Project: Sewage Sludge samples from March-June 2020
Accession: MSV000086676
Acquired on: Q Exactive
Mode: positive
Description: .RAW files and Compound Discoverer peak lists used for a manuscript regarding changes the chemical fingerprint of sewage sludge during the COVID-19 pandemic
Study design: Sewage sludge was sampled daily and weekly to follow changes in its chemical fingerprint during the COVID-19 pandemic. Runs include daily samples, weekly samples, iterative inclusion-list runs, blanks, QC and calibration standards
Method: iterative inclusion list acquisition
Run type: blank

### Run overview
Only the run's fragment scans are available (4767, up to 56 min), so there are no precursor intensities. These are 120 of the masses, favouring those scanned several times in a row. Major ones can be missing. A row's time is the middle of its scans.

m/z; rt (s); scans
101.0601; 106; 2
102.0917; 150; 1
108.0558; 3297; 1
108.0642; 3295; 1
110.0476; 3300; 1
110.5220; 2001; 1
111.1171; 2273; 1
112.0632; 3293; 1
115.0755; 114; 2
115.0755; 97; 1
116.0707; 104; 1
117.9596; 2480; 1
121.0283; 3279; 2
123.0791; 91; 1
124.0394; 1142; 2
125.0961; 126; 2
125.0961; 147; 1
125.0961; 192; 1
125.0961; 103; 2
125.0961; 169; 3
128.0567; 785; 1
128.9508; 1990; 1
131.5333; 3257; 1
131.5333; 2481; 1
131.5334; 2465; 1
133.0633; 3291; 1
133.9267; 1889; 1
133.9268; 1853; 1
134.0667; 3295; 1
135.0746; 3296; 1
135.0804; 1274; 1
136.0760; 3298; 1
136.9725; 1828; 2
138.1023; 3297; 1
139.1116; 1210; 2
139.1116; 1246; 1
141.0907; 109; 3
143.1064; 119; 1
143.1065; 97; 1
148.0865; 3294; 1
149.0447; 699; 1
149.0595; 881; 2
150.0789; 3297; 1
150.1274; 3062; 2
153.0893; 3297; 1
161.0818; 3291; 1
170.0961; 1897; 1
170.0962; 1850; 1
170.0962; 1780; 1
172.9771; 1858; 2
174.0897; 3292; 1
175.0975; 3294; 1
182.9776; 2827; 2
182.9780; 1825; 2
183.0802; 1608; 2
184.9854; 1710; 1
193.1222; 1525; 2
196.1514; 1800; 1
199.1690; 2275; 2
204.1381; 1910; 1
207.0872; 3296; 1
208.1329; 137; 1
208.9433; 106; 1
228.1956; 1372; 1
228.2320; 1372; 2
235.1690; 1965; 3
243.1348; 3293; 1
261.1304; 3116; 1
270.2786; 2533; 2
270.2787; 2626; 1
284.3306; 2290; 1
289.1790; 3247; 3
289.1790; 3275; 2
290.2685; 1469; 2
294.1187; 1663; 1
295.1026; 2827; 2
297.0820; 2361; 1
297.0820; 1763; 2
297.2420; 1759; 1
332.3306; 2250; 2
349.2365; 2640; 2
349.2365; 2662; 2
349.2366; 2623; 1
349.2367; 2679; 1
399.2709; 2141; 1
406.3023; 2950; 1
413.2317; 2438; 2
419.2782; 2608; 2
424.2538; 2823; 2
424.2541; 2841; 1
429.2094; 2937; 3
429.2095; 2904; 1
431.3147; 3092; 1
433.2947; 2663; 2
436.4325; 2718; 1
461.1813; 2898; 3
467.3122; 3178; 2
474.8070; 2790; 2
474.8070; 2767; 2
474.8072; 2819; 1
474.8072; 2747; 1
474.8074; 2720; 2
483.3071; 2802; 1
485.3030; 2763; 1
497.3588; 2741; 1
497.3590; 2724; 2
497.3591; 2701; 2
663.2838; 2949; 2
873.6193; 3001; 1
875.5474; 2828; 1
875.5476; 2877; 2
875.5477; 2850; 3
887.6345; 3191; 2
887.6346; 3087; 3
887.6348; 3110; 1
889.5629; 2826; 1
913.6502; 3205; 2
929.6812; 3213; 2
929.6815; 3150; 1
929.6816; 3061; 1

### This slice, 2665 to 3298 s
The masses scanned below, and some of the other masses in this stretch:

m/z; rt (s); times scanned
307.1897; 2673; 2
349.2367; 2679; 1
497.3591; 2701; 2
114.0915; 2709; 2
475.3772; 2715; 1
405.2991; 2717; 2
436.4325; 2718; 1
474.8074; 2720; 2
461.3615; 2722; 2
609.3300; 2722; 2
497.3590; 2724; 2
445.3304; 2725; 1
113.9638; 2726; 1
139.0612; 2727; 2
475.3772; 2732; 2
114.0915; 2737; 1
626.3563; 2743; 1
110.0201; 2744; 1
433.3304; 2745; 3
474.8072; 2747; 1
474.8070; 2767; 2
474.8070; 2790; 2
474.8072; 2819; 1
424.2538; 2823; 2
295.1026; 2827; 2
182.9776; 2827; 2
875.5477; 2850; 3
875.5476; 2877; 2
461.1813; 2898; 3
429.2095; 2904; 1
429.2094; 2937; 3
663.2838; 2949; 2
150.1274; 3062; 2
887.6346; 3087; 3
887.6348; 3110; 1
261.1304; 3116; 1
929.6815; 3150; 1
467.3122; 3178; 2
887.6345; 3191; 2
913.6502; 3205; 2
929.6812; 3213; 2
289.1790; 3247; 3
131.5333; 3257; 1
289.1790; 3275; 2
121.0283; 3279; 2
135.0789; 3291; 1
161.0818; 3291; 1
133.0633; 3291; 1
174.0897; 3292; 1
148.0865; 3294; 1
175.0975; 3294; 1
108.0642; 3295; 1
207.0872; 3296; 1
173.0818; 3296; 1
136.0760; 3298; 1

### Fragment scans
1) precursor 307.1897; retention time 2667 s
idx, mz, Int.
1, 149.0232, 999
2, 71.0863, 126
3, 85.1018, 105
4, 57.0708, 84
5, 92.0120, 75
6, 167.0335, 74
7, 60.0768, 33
Likely formula C18H26O4 ([M+H]+, ion C18H27O4+). Likely class: Benzene and substituted derivatives.
Peak assignments:
- 167.0335 C8H7O4+
- 149.0232 C8H5O3+
- 85.1018 C6H13+
- 71.0863 C5H11+
- 57.0708 C4H9+

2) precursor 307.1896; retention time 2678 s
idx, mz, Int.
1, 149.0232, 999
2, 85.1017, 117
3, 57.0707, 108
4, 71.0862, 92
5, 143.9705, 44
Likely formula C18H26O4 ([M+H]+, ion C18H27O4+).
Peak assignments:
- 149.0232 C8H5O3+
- 85.1017 C6H13+
- 71.0862 C5H11+
- 57.0707 C4H9+

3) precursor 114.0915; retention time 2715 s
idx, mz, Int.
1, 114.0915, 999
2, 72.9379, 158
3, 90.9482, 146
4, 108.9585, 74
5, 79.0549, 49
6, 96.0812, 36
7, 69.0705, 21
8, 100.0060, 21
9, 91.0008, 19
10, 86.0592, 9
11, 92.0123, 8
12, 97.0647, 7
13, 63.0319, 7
Ion formula probably C6H12NO+.

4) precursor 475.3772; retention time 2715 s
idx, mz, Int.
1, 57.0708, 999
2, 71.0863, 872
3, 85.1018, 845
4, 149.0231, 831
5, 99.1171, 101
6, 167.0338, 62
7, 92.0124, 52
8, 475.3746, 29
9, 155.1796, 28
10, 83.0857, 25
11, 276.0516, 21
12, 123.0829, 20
Likely formula C30H50O4 ([M+H]+, ion C30H51O4+). Likely class: Benzene and substituted derivatives.
Peak assignments:
- 475.3746 precursor
- 167.0338 C8H7O4+
- 149.0231 C8H5O3+
- 99.1171 C7H15+
- 85.1018 C6H13+
- 71.0863 C5H11+
- 57.0708 C4H9+
Chance of each structure for C30H50O4 [M+H]+:
- bis(9-methyldecyl) benzene-1,2-dicarboxylate, CC(C)CCCCCCCCOC(=O)c1ccccc1C(=O)OCCCCCCCCC(C)C: 0.15
- Diundecyl phthalate, CCCCCCCCCCCOC(=O)c1ccccc1C(=O)OCCCCCCCCCCC: 0.07
- bis(3,7,7-trimethyloctyl) benzene-1,2-dicarboxylate, CC(CCCC(C)(C)C)CCOC(=O)c1ccccc1C(=O)OCCC(C)CCCC(C)(C)C: 0.05
- not listed: 0.73

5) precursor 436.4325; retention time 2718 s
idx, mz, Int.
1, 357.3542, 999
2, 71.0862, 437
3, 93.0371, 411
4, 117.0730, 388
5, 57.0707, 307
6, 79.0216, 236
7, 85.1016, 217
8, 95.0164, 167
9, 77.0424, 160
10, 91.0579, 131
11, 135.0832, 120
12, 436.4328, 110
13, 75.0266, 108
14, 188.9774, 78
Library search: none. No confident formula.

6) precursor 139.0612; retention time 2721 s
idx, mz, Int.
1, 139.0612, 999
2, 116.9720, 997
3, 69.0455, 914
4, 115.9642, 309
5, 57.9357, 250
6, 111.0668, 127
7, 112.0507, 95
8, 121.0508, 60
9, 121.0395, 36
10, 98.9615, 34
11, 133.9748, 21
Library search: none. No confident formula. Losses from the precursor: CO to 111.0668.

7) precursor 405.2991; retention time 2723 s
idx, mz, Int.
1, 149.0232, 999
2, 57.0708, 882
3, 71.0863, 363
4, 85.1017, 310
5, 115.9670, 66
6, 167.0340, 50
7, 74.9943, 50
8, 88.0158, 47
Likely formula C25H40O4 ([M+H]+, ion C25H41O4+).
Peak assignments:
- 167.0340 C8H7O4+
- 149.0232 C8H5O3+
- 85.1017 C6H13+
- 71.0863 C5H11+
- 57.0708 C4H9+
Chance of each structure for C25H40O4 [M+H]+:
- 1-O-heptyl 2-O-(8-methylnonyl) benzene-1,2-dicarboxylate, CCCCCCCOC(=O)c1ccccc1C(=O)OCCCCCCCC(C)C: 0.20
- CC(C)CCCCCCCOC(=O)c1ccccc1C(=O)OCCCCC(C)C (in silico): 0.10
- CC(C)CCCCCCOC(=O)c1ccccc1C(=O)OCCCCCC(C)C: 0.05
- CCCCCCCCCCOC(=O)c1ccccc1C(=O)OC(C(C)C)C(C)C: 0.04
- not listed: 0.61

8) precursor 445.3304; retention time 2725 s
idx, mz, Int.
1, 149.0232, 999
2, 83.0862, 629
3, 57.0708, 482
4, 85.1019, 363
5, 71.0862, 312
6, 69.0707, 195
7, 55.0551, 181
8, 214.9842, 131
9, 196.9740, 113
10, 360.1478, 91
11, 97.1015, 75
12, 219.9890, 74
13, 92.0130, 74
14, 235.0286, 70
Likely formula C28H44O4 ([M+H]+, ion C28H45O4+).
Peak assignments:
- 149.0232 C8H5O3+
- 97.1015 C7H13+
- 85.1019 C6H13+
- 83.0862 C6H11+
- 71.0862 C5H11+
- 69.0707 C5H9+
- 57.0708 C4H9+
- 55.0551 C4H7+

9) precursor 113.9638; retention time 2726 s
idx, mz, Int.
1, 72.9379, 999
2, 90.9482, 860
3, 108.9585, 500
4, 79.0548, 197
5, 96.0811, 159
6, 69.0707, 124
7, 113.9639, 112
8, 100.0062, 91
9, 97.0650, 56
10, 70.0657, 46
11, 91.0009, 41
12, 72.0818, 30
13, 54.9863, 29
Reads as iron adduct ion (FeC2H4NO+).

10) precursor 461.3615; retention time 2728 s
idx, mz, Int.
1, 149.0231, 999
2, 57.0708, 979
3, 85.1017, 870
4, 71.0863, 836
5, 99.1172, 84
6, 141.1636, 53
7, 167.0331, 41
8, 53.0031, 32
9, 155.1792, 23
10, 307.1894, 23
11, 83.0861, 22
Tentatively CC(C)CCCCCCCCOC(=O)c1ccccc1C(=O)OCCCCCCCC(C)C or a related isomer (C29H48O4, [M+H]+). Likely class: Benzene and substituted derivatives.
Peak assignments:
- 149.0231 C8H5O3+
- 141.1636 C10H21+
- 99.1172 C7H15+
- 85.1017 C6H13+
- 71.0863 C5H11+
- 57.0708 C4H9+
Chance of each structure for C29H48O4 [M+H]+:
- CC(C)CCCCCCCCOC(=O)c1ccccc1C(=O)OCCCCCCCC(C)C: 0.16
- 1-O-decyl 2-O-undecyl benzene-1,2-dicarboxylate, CCCCCCCCCCCOC(=O)c1ccccc1C(=O)OCCCCCCCCCC: 0.08
- CC(C)CCCCCCCCCCOC(=O)c1ccccc1C(=O)OCCCCCC(C)C: 0.05
- 1-O-decyl 2-O-(9-methyldecyl) benzene-1,2-dicarboxylate, CCCCCCCCCCOC(=O)c1ccccc1C(=O)OCCCCCCCCC(C)C: 0.04
- 2-O-(8-methylnonyl) 1-O-undecyl benzene-1,2-dicarboxylate, CCCCCCCCCCCOC(=O)c1ccccc1C(=O)OCCCCCCCC(C)C: 0.03
- not listed: 0.64

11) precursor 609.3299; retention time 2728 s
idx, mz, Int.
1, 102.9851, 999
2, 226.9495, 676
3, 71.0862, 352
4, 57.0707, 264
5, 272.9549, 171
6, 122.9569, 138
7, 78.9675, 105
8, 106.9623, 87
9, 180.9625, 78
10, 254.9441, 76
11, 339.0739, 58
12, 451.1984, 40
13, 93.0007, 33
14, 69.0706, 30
Ion formula probably C30H57O6S3+.
Peak assignments:
- 180.9625 C4H5O4S2+
- 122.9569 C2H3O2S2+
- 106.9623 C2H3OS2+
- 102.9851 C3H3O2S+
- 78.9675 CH3S2+
- 71.0862 C5H11+
- 57.0707 C4H9+

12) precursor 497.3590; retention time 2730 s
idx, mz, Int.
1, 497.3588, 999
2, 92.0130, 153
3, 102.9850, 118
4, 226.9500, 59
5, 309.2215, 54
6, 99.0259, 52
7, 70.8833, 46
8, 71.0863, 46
Composition C30H50NaO4+; not identified further. Another ion of the same compound would help confirm this.

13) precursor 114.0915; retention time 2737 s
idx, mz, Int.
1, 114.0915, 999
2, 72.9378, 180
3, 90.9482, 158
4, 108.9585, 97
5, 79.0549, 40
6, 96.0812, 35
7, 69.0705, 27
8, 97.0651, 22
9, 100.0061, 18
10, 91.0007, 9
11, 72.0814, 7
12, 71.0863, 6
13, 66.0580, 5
Ion formula probably C6H12NO+.

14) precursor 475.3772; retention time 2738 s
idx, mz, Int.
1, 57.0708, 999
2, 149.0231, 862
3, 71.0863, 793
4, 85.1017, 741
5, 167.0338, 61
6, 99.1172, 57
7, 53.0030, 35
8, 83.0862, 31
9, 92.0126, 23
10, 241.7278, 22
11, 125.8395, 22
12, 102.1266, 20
Likely formula C30H50O4 ([M+H]+, ion C30H51O4+). Likely class: Benzene and substituted derivatives.
Peak assignments:
- 167.0338 C8H7O4+
- 149.0231 C8H5O3+
- 99.1172 C7H15+
- 85.1017 C6H13+
- 71.0863 C5H11+
- 57.0708 C4H9+
Chance of each structure for C30H50O4 [M+H]+:
- bis(9-methyldecyl) benzene-1,2-dicarboxylate, CC(C)CCCCCCCCOC(=O)c1ccccc1C(=O)OCCCCCCCCC(C)C: 0.15
- Diundecyl phthalate, CCCCCCCCCCCOC(=O)c1ccccc1C(=O)OCCCCCCCCCCC: 0.07
- bis(3,7,7-trimethyloctyl) benzene-1,2-dicarboxylate, CC(CCCC(C)(C)C)CCOC(=O)c1ccccc1C(=O)OCCC(C)CCCC(C)(C)C: 0.05
- not listed: 0.73

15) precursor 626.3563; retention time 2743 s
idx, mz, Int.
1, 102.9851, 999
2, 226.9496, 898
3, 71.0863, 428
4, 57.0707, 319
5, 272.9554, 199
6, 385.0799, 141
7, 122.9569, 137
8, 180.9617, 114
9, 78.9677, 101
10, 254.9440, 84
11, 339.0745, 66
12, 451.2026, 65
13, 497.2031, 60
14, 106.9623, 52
Ion formula probably C30H60NO6S3+.
Peak assignments:
- 451.2026 C21H39O4S3+
- 122.9569 C2H3O2S2+
- 106.9623 C2H3OS2+
- 102.9851 C3H3O2S+
- 78.9677 CH3S2+
- 71.0863 C5H11+
- 57.0707 C4H9+
Chance of each structure for C30H56O6S3 [M+NH4]+:
- CCCCC(CC)COC(=O)CSSC(SCC(=O)OCC(CC)CCCC)C(=O)OCC(CC)CCCC (in silico): 0.13
- not listed: 0.87

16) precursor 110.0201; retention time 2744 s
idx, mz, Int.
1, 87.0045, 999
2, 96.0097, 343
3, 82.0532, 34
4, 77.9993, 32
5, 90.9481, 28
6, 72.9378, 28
Reads as inorganic or metal-containing ion.

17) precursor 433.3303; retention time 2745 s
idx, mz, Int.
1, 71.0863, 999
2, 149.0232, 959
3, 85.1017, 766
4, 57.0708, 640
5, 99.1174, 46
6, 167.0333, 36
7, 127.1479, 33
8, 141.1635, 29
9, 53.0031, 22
Likely formula C27H44O4 ([M+H]+, ion C27H45O4+). Likely class: Benzene and substituted derivatives.
Peak assignments:
- 149.0232 C8H5O3+
- 99.1174 C7H15+
- 85.1017 C6H13+
- 71.0863 C5H11+
- 57.0708 C4H9+
Chance of each structure for C27H44O4 [M+H]+:
- CC(C)CCCCCCCOC(=O)c1ccccc1C(=O)OCCCCCCC(C)C: 0.14
- 2-O-decyl 1-O-nonyl benzene-1,2-dicarboxylate, CCCCCCCCCCOC(=O)c1ccccc1C(=O)OCCCCCCCCC: 0.09
- not listed: 0.77

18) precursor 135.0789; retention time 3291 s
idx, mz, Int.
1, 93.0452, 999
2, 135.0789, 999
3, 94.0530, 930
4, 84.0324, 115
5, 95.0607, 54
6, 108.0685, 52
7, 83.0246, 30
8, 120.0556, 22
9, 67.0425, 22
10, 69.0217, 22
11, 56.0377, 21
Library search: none. No confident formula.

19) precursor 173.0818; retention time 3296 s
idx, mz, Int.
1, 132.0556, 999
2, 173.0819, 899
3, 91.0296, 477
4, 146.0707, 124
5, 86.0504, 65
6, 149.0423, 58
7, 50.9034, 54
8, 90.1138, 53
Composition C9H9N4+; not identified further. Another ion of the same compound would help confirm this.
Peak assignments:
- 173.0819 precursor
- 146.0707 C8H8N3+ (loss of HCN)
- 132.0556 C7H6N3+ (loss of C2H3N)
- 91.0296 C5H3N2+ (loss of C4H6N2)

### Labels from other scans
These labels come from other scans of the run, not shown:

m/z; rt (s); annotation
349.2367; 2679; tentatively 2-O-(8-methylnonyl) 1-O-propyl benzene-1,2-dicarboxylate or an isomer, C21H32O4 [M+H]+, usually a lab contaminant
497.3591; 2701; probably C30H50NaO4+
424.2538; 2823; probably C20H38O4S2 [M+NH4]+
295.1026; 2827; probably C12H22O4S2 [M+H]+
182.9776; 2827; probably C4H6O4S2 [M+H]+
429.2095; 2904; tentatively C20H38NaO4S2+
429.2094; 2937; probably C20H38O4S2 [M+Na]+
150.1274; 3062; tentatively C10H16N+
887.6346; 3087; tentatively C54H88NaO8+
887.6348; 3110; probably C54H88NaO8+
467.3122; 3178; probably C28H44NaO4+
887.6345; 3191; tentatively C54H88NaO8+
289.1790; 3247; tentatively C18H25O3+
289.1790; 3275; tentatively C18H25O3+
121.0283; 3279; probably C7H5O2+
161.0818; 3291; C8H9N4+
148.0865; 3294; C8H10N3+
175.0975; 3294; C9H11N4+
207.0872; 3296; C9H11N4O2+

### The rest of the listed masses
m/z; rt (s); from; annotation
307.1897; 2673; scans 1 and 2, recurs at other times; probably C18H26O4 [M+H]+ (perhaps background, or a peak's tail)
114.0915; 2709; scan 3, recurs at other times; tentatively C6H12NO+ (perhaps background, or a peak's tail)
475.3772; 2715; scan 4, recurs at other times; probably C30H50O4 [M+H]+ (perhaps background, or a peak's tail)
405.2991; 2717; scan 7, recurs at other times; probably C25H40O4 [M+H]+ (perhaps background, or a peak's tail)
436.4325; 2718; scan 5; not assigned
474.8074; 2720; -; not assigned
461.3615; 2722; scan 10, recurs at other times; tentatively CC(C)CCCCCCCCOC(=O)c1ccccc1C(=O)OCCCCCCCC(C)C or an isomer, C29H48O4 [M+H]+, usually a lab contaminant (perhaps background, or a peak's tail)
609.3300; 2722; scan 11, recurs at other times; tentatively C30H57O6S3+ (perhaps background, or a peak's tail)
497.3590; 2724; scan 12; probably C30H50NaO4+
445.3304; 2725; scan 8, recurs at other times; probably C28H44O4 [M+H]+ (perhaps background, or a peak's tail)
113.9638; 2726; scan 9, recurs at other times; probably an iron adduct ion (perhaps background, or a peak's tail)
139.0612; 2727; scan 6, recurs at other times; not assigned (perhaps background, or a peak's tail)
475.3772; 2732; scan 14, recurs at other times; probably C30H50O4 [M+H]+ (perhaps background, or a peak's tail)
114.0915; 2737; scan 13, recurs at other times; tentatively C6H12NO+ (perhaps background, or a peak's tail)
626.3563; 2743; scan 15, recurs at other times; tentatively C30H60NO6S3+ (perhaps background, or a peak's tail)
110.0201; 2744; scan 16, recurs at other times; probably an inorganic or metal-containing ion (perhaps background, or a peak's tail)
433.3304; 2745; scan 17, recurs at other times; probably C27H44O4 [M+H]+ (perhaps background, or a peak's tail)
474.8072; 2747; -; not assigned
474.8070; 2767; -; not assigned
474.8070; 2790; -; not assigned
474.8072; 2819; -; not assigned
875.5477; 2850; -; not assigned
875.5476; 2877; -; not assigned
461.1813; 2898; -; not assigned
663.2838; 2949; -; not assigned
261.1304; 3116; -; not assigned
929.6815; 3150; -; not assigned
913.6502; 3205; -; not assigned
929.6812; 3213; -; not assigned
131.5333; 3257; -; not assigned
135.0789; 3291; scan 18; not assigned
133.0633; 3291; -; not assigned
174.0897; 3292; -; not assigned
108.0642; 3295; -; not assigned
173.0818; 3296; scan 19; probably C9H9N4+
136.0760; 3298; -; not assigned